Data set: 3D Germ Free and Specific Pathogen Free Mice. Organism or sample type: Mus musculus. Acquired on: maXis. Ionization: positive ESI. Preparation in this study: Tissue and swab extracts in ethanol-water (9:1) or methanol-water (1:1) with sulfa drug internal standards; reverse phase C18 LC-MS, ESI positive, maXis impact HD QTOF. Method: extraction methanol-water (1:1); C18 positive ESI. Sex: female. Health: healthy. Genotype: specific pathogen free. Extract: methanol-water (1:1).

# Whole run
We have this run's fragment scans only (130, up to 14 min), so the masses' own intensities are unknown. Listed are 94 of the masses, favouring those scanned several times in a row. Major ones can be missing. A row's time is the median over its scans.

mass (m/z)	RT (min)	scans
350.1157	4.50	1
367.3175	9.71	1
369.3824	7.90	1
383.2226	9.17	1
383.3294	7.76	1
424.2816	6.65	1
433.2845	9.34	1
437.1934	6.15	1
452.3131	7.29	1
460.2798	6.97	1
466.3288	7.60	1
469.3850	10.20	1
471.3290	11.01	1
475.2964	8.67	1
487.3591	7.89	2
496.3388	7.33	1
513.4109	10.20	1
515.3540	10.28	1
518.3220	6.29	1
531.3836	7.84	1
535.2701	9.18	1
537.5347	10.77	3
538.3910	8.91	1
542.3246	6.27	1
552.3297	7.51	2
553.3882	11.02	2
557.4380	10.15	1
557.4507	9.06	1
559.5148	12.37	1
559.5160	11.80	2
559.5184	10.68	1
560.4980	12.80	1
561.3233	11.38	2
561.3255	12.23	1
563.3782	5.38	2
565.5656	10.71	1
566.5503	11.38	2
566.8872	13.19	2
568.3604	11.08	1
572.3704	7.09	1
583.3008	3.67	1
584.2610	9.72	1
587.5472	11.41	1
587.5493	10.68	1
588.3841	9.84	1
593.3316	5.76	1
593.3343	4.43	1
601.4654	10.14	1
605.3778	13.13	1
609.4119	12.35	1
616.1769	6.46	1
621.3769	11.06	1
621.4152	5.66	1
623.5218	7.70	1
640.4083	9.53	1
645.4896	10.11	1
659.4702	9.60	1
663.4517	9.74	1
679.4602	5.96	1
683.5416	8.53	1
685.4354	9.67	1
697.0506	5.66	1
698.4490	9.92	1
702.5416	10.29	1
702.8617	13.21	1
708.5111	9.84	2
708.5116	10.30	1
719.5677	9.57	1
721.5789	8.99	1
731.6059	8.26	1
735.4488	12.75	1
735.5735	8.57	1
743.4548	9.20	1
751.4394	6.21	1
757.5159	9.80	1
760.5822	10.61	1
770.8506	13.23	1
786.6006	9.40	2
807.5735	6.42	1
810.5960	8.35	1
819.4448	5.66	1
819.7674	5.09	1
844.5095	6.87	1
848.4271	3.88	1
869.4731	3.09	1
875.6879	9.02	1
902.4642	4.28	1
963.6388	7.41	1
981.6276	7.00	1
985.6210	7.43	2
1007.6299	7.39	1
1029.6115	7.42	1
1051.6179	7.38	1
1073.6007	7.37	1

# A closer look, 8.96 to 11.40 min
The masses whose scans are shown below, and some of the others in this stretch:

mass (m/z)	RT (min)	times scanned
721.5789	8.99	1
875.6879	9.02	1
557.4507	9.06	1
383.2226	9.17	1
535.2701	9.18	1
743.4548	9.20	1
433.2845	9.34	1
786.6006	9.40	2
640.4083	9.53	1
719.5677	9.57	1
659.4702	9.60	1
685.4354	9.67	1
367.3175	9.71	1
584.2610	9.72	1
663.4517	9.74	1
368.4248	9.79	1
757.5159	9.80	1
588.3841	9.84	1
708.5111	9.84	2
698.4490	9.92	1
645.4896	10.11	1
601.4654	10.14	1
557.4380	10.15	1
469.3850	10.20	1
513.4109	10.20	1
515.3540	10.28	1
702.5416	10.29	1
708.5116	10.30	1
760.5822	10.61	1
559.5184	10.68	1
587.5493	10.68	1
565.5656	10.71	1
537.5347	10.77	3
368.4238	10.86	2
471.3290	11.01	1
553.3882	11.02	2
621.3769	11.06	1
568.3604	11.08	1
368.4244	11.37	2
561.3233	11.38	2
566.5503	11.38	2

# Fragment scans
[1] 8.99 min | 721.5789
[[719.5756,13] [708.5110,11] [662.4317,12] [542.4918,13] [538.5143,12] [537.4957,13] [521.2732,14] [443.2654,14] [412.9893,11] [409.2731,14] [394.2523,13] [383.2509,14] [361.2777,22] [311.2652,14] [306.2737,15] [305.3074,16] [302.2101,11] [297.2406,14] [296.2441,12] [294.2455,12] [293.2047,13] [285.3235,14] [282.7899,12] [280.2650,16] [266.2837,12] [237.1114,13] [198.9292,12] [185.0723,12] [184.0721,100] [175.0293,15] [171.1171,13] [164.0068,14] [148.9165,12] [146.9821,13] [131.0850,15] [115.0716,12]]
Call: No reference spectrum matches. Formula: undetermined. Small ions: 171.1171 C13H15+, 131.0850 C10H11+.

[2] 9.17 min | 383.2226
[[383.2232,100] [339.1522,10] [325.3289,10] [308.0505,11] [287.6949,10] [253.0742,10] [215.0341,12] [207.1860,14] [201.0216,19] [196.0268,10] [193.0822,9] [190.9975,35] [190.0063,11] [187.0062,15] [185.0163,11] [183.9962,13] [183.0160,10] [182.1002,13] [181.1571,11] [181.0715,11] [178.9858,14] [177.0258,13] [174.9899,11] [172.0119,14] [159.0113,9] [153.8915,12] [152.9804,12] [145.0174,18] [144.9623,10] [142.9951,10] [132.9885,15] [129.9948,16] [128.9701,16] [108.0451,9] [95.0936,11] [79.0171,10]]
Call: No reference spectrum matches. Formula: undetermined. Small ions: 108.0451 C6H6NO+, 79.0171 C5H3O+.

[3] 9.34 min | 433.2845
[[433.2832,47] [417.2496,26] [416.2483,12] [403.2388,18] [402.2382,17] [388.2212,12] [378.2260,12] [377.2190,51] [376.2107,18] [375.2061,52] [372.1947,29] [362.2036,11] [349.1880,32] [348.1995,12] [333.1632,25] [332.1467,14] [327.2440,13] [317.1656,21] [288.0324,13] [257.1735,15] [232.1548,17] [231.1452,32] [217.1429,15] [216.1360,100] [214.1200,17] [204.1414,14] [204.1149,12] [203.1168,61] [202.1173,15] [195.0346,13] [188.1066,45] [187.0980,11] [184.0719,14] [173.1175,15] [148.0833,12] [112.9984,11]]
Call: Best ion formula, uncertain: C28H37N2O2+. This scan alone may not settle the call. Much of the strong signal is not assigned to this ion.

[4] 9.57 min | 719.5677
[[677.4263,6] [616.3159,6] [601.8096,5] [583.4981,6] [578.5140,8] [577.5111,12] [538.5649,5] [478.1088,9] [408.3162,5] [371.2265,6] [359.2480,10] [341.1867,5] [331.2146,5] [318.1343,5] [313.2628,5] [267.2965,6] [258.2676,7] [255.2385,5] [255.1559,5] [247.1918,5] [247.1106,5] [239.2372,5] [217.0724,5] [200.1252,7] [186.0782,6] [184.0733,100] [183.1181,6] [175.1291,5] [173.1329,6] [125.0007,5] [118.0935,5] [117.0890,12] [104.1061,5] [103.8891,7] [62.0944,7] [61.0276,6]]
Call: Best ion formula, uncertain: C39H80N2O7P+. Estimated probability 0.65.
Peaks: 61.0276 C2H5O2+; 104.1061 C5H14NO+; 125.0007 C2H6O4P+; 173.1329 C13H17+; 184.0733 C5H15NO4P+; 217.0724 C8H14N2O3P+; 239.2372 C16H31O+; 313.2628 C21H33N2+; 331.2146 C16H32N2O3P+; 578.5140 C36H68NO4+; 583.4981 C34H68N2O3P+

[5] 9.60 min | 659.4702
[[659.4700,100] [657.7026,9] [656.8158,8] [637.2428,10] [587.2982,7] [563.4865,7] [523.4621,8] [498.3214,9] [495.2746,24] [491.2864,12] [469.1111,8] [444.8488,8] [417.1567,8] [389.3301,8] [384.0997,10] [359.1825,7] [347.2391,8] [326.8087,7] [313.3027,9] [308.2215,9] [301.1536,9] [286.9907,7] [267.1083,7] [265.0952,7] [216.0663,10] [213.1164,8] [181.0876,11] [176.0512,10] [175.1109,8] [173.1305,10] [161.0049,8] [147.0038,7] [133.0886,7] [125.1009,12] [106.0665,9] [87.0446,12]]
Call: Best ion formula, uncertain: C34H68NaO10+. This ion alone may not settle the call.

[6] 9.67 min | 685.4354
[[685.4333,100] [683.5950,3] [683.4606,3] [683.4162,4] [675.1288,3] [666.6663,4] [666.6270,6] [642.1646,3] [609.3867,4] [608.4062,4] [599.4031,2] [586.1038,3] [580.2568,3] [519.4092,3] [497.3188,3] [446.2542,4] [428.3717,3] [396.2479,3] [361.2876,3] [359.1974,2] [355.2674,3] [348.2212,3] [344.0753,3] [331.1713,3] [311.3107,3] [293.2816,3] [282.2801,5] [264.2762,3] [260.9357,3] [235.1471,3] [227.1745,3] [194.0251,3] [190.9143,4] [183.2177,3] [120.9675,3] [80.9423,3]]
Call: Best ion formula, uncertain: C42H63NaO4P+. This ion alone may not settle the call.

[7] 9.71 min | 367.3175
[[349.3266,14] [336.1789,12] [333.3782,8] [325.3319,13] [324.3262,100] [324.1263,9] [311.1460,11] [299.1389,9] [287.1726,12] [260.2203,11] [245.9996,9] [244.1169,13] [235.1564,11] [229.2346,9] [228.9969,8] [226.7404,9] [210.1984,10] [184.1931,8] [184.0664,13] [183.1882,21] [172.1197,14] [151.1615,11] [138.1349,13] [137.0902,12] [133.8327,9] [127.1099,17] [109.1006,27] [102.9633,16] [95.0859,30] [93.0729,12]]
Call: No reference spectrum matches. Formula: undetermined. Small ions: 109.1006 C8H13+, 95.0859 C7H11+.

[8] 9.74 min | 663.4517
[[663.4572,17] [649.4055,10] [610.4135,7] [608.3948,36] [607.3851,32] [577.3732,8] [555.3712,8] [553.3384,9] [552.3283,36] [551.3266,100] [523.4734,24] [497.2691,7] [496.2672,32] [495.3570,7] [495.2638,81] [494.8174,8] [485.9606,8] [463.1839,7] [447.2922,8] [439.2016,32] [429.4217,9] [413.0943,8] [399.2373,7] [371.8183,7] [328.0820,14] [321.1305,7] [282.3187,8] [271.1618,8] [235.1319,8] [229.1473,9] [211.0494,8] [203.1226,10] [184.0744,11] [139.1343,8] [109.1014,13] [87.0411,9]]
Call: Tentatively Tris(2,4-di-tert-butylphenyl)phosphate, CC(C)(C)c1ccc(OP(=O)(Oc2ccc(C(C)(C)C)cc2C(C)(C)C)Oc2ccc(C(C)(C)C)cc2C(C)(C)C)c(C(C)(C)C)c1 or a related isomer (C42H63O4P, [M+H]+). Estimated probability 0.64. Likely class: Organic phosphoric acids and derivatives.
Ranked candidates for C42H63O4P [M+H]+: Tris(2,4-di-tert-butylphenyl)phosphate, CC(C)(C)c1ccc(OP(=O)(Oc2ccc(C(C)(C)C)cc2C(C)(C)C)Oc2ccc(C(C)(C)C)cc2C(C)(C)C)c(C(C)(C)C)c1 43%; tris(2,6-ditert-butylphenyl) phosphate, CC(C)(C)c1cccc(C(C)(C)C)c1OP(=O)(Oc1c(C(C)(C)C)cccc1C(C)(C)C)Oc1c(C(C)(C)C)cccc1C(C)(C)C 3%; other 54%
Peaks: 109.1014 C8H13+; 439.2016 C26H32O4P+; 495.2638 C30H40O4P+; 495.3570 C29H52O4P+; 551.3266 C34H48O4P+; 663.4572 C42H64O4P+ (precursor)

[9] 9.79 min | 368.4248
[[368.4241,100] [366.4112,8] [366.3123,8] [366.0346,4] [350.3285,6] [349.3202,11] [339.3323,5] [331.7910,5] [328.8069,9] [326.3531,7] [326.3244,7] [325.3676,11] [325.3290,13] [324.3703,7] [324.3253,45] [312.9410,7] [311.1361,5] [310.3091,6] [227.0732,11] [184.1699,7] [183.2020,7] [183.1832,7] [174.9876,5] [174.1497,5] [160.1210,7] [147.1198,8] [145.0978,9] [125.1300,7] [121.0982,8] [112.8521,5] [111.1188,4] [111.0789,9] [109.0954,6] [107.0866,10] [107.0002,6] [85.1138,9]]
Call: Best ion formula, uncertain: C25H54N+.

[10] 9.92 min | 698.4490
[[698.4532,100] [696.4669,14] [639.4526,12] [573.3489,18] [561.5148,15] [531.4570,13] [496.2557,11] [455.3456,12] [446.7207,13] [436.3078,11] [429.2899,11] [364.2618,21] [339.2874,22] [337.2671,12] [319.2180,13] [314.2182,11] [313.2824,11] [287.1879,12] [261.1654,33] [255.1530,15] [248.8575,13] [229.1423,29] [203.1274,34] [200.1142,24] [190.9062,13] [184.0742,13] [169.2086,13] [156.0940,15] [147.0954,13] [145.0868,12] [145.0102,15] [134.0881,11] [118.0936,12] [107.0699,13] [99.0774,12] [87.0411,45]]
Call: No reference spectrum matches. Formula: undetermined. Small ions: 145.0868 C7H13O3+, 107.0699 C4H11O3+.

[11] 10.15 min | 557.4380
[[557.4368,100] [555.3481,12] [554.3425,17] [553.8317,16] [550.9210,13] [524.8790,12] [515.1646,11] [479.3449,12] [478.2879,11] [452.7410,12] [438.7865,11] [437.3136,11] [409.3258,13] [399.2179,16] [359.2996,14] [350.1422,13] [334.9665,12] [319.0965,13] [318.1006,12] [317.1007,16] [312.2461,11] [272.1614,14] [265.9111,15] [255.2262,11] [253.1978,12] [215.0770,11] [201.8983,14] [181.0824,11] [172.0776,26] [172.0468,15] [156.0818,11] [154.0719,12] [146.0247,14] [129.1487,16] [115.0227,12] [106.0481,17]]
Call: Best ion formula, uncertain: C30H62NaO7+. This ion alone may not settle the call. Much of the strong signal is not assigned to this ion.

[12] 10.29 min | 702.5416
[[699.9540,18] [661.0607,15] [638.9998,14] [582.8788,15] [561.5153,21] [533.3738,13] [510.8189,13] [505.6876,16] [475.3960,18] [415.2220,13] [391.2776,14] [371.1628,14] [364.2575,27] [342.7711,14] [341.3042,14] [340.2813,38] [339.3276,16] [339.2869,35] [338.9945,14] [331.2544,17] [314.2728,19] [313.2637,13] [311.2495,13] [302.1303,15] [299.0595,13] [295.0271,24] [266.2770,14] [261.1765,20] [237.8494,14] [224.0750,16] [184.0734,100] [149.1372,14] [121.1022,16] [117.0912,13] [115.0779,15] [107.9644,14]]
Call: Best ion formula, uncertain: C39H77NO7P+.

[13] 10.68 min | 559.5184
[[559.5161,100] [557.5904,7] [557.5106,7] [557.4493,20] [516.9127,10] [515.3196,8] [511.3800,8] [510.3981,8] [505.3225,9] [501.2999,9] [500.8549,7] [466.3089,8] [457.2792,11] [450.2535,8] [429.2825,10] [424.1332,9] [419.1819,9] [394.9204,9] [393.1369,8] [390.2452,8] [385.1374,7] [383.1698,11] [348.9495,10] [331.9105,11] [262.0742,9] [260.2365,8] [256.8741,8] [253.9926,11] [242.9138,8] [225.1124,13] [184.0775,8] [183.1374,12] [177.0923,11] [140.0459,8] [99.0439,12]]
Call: Best ion formula, uncertain: C34H68N2NaO2+. This ion alone may not settle the call.

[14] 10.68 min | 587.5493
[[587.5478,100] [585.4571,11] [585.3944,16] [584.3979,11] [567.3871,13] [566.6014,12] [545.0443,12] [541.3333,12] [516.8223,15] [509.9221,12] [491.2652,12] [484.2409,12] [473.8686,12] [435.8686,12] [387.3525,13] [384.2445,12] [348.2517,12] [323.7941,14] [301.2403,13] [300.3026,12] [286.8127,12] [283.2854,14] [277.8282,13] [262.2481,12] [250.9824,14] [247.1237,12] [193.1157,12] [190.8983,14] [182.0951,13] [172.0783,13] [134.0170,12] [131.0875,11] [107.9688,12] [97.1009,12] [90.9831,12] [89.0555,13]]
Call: Best ion formula, uncertain: C36H72N2NaO2+. This ion alone may not settle the call. Much of the strong signal is not assigned to this ion.

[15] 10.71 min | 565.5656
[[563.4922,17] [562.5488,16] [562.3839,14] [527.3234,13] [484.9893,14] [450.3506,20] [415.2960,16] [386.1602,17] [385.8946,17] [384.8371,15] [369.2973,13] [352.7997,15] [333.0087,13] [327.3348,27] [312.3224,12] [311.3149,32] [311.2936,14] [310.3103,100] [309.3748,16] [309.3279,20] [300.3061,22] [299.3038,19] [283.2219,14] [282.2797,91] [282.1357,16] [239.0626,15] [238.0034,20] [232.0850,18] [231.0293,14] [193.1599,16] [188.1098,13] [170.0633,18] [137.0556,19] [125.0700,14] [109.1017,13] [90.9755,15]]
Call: Best ion formula, uncertain: C36H73N2O2+. Much of the strong signal is not assigned to this ion.

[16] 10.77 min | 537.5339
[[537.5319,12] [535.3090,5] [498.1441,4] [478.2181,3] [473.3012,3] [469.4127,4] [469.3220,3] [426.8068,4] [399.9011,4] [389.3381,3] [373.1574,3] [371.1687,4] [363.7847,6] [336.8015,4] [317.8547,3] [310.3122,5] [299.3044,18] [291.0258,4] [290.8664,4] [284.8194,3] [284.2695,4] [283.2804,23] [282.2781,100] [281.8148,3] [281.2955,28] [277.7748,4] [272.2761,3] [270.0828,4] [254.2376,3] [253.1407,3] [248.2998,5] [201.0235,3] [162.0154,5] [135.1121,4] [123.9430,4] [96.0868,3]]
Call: Tentatively N-[2-(hexadecanoylamino)ethyl]hexadecanamide, CCCCCCCCCCCCCCCC(=O)NCCNC(=O)CCCCCCCCCCCCCCC or a related isomer (C34H68N2O2, [M+H]+). Estimated probability 0.67. Likely class: Fatty Acyls.
Peaks: 135.1121 C5H15N2O2+; 281.2955 C18H37N2+; 282.2781 C18H36NO+; 299.3044 C18H39N2O+; 310.3122 C20H40NO+; 537.5319 C34H69N2O2+ (precursor)

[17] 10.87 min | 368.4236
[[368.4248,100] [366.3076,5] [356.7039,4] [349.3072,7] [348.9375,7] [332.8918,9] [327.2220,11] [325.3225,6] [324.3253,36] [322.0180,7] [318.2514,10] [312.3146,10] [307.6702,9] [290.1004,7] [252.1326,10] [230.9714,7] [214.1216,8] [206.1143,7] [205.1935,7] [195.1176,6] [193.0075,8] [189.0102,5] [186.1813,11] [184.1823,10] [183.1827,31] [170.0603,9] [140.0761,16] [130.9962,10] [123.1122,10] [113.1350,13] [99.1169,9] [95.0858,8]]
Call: Best ion formula, uncertain: C25H54N+. This scan alone may not settle the call. Much of the strong signal is not assigned to this ion.

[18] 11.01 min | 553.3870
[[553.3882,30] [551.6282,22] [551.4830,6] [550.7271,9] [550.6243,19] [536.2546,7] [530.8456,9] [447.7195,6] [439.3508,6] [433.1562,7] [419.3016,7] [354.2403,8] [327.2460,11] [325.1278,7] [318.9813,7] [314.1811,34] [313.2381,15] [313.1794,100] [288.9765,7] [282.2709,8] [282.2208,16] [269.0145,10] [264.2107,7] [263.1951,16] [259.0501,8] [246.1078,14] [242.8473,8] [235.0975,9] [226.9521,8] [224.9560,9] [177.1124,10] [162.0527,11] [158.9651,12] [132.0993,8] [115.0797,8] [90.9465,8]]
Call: Tentatively vitamin e succinate, Cc1c(C)c2c(c(C)c1OC(=O)CCC(=O)O)CCC(C)(CCCC(C)CCCC(C)CCCC(C)C)O2 or a related isomer (C33H54O5, [M+Na]+).

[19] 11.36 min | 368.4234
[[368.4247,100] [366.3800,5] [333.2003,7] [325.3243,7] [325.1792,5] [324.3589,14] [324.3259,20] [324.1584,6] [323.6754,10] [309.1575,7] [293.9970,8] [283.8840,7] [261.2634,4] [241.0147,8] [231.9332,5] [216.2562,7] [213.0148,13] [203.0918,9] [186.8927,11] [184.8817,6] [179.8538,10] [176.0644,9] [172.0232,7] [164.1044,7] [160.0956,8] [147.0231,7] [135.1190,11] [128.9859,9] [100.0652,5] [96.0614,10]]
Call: Best ion formula, uncertain: C25H54N+. This scan alone may not settle the call.

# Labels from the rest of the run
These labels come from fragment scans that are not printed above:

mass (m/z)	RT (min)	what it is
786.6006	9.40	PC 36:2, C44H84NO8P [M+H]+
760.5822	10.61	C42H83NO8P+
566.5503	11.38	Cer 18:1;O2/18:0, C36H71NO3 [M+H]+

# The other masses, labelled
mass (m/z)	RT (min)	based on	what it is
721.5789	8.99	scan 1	unassigned
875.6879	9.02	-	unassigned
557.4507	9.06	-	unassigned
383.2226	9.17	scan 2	unassigned
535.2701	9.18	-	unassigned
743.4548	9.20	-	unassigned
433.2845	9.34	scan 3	tentatively C28H37N2O2+ (the spectrum may be mixed)
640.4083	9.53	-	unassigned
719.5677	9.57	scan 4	tentatively C39H80N2O7P+
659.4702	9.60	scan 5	tentatively C34H68NaO10+
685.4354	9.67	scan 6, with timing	probably [M+Na]+ of the molecule that gives 663.4517 (tentatively Tris(2,4-di-tert-butylphenyl)phosphate or an isomer), usually a lab contaminant
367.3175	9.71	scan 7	unassigned
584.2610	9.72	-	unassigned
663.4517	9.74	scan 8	tentatively Tris(2,4-di-tert-butylphenyl)phosphate or an isomer, C42H63O4P [M+H]+, usually a lab contaminant
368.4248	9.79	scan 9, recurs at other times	tentatively C25H54N+ (perhaps background, or a peak's tail)
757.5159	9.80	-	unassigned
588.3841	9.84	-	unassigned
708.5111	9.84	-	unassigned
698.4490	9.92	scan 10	unassigned
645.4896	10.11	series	probably a PEG-type polymer or detergent, one of a series with steps of C2H4O
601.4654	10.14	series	probably a PEG-type polymer or detergent, one of a series with steps of C2H4O
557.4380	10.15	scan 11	tentatively C30H62NaO7+ (the spectrum may be mixed), in a PEG-type series, so probably a contaminant
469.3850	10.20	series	probably a PEG-type polymer or detergent, one of a series with steps of C2H4O
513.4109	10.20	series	probably a PEG-type polymer or detergent, one of a series with steps of C2H4O
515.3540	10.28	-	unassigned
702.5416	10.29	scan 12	tentatively C39H77NO7P+
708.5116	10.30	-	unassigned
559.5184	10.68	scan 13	tentatively C34H68N2NaO2+
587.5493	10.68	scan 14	tentatively C36H72N2NaO2+ (the spectrum may be mixed)
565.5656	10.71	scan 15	tentatively C36H73N2O2+ (the spectrum may be mixed)
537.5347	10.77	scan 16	tentatively N-[2-(hexadecanoylamino)ethyl]hexadecanamide or an isomer, C34H68N2O2 [M+H]+, usually a lab contaminant
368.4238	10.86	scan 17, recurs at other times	tentatively C25H54N+ (the spectrum may be mixed) (perhaps background, or a peak's tail)
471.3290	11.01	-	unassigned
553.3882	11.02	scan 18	tentatively vitamin e succinate or an isomer, C33H54O5 [M+Na]+
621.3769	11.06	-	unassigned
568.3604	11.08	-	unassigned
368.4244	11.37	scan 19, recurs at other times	tentatively C25H54N+ (perhaps background, or a peak's tail)
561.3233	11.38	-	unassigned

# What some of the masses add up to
- At 9.74 min, 2 masses probably come from one molecule, tentatively Tris(2,4-di-tert-butylphenyl)phosphate or an isomer (C42H63O4P), usually a lab contaminant: 663.4517 [M+H]+ and 685.4354 [M+Na]+.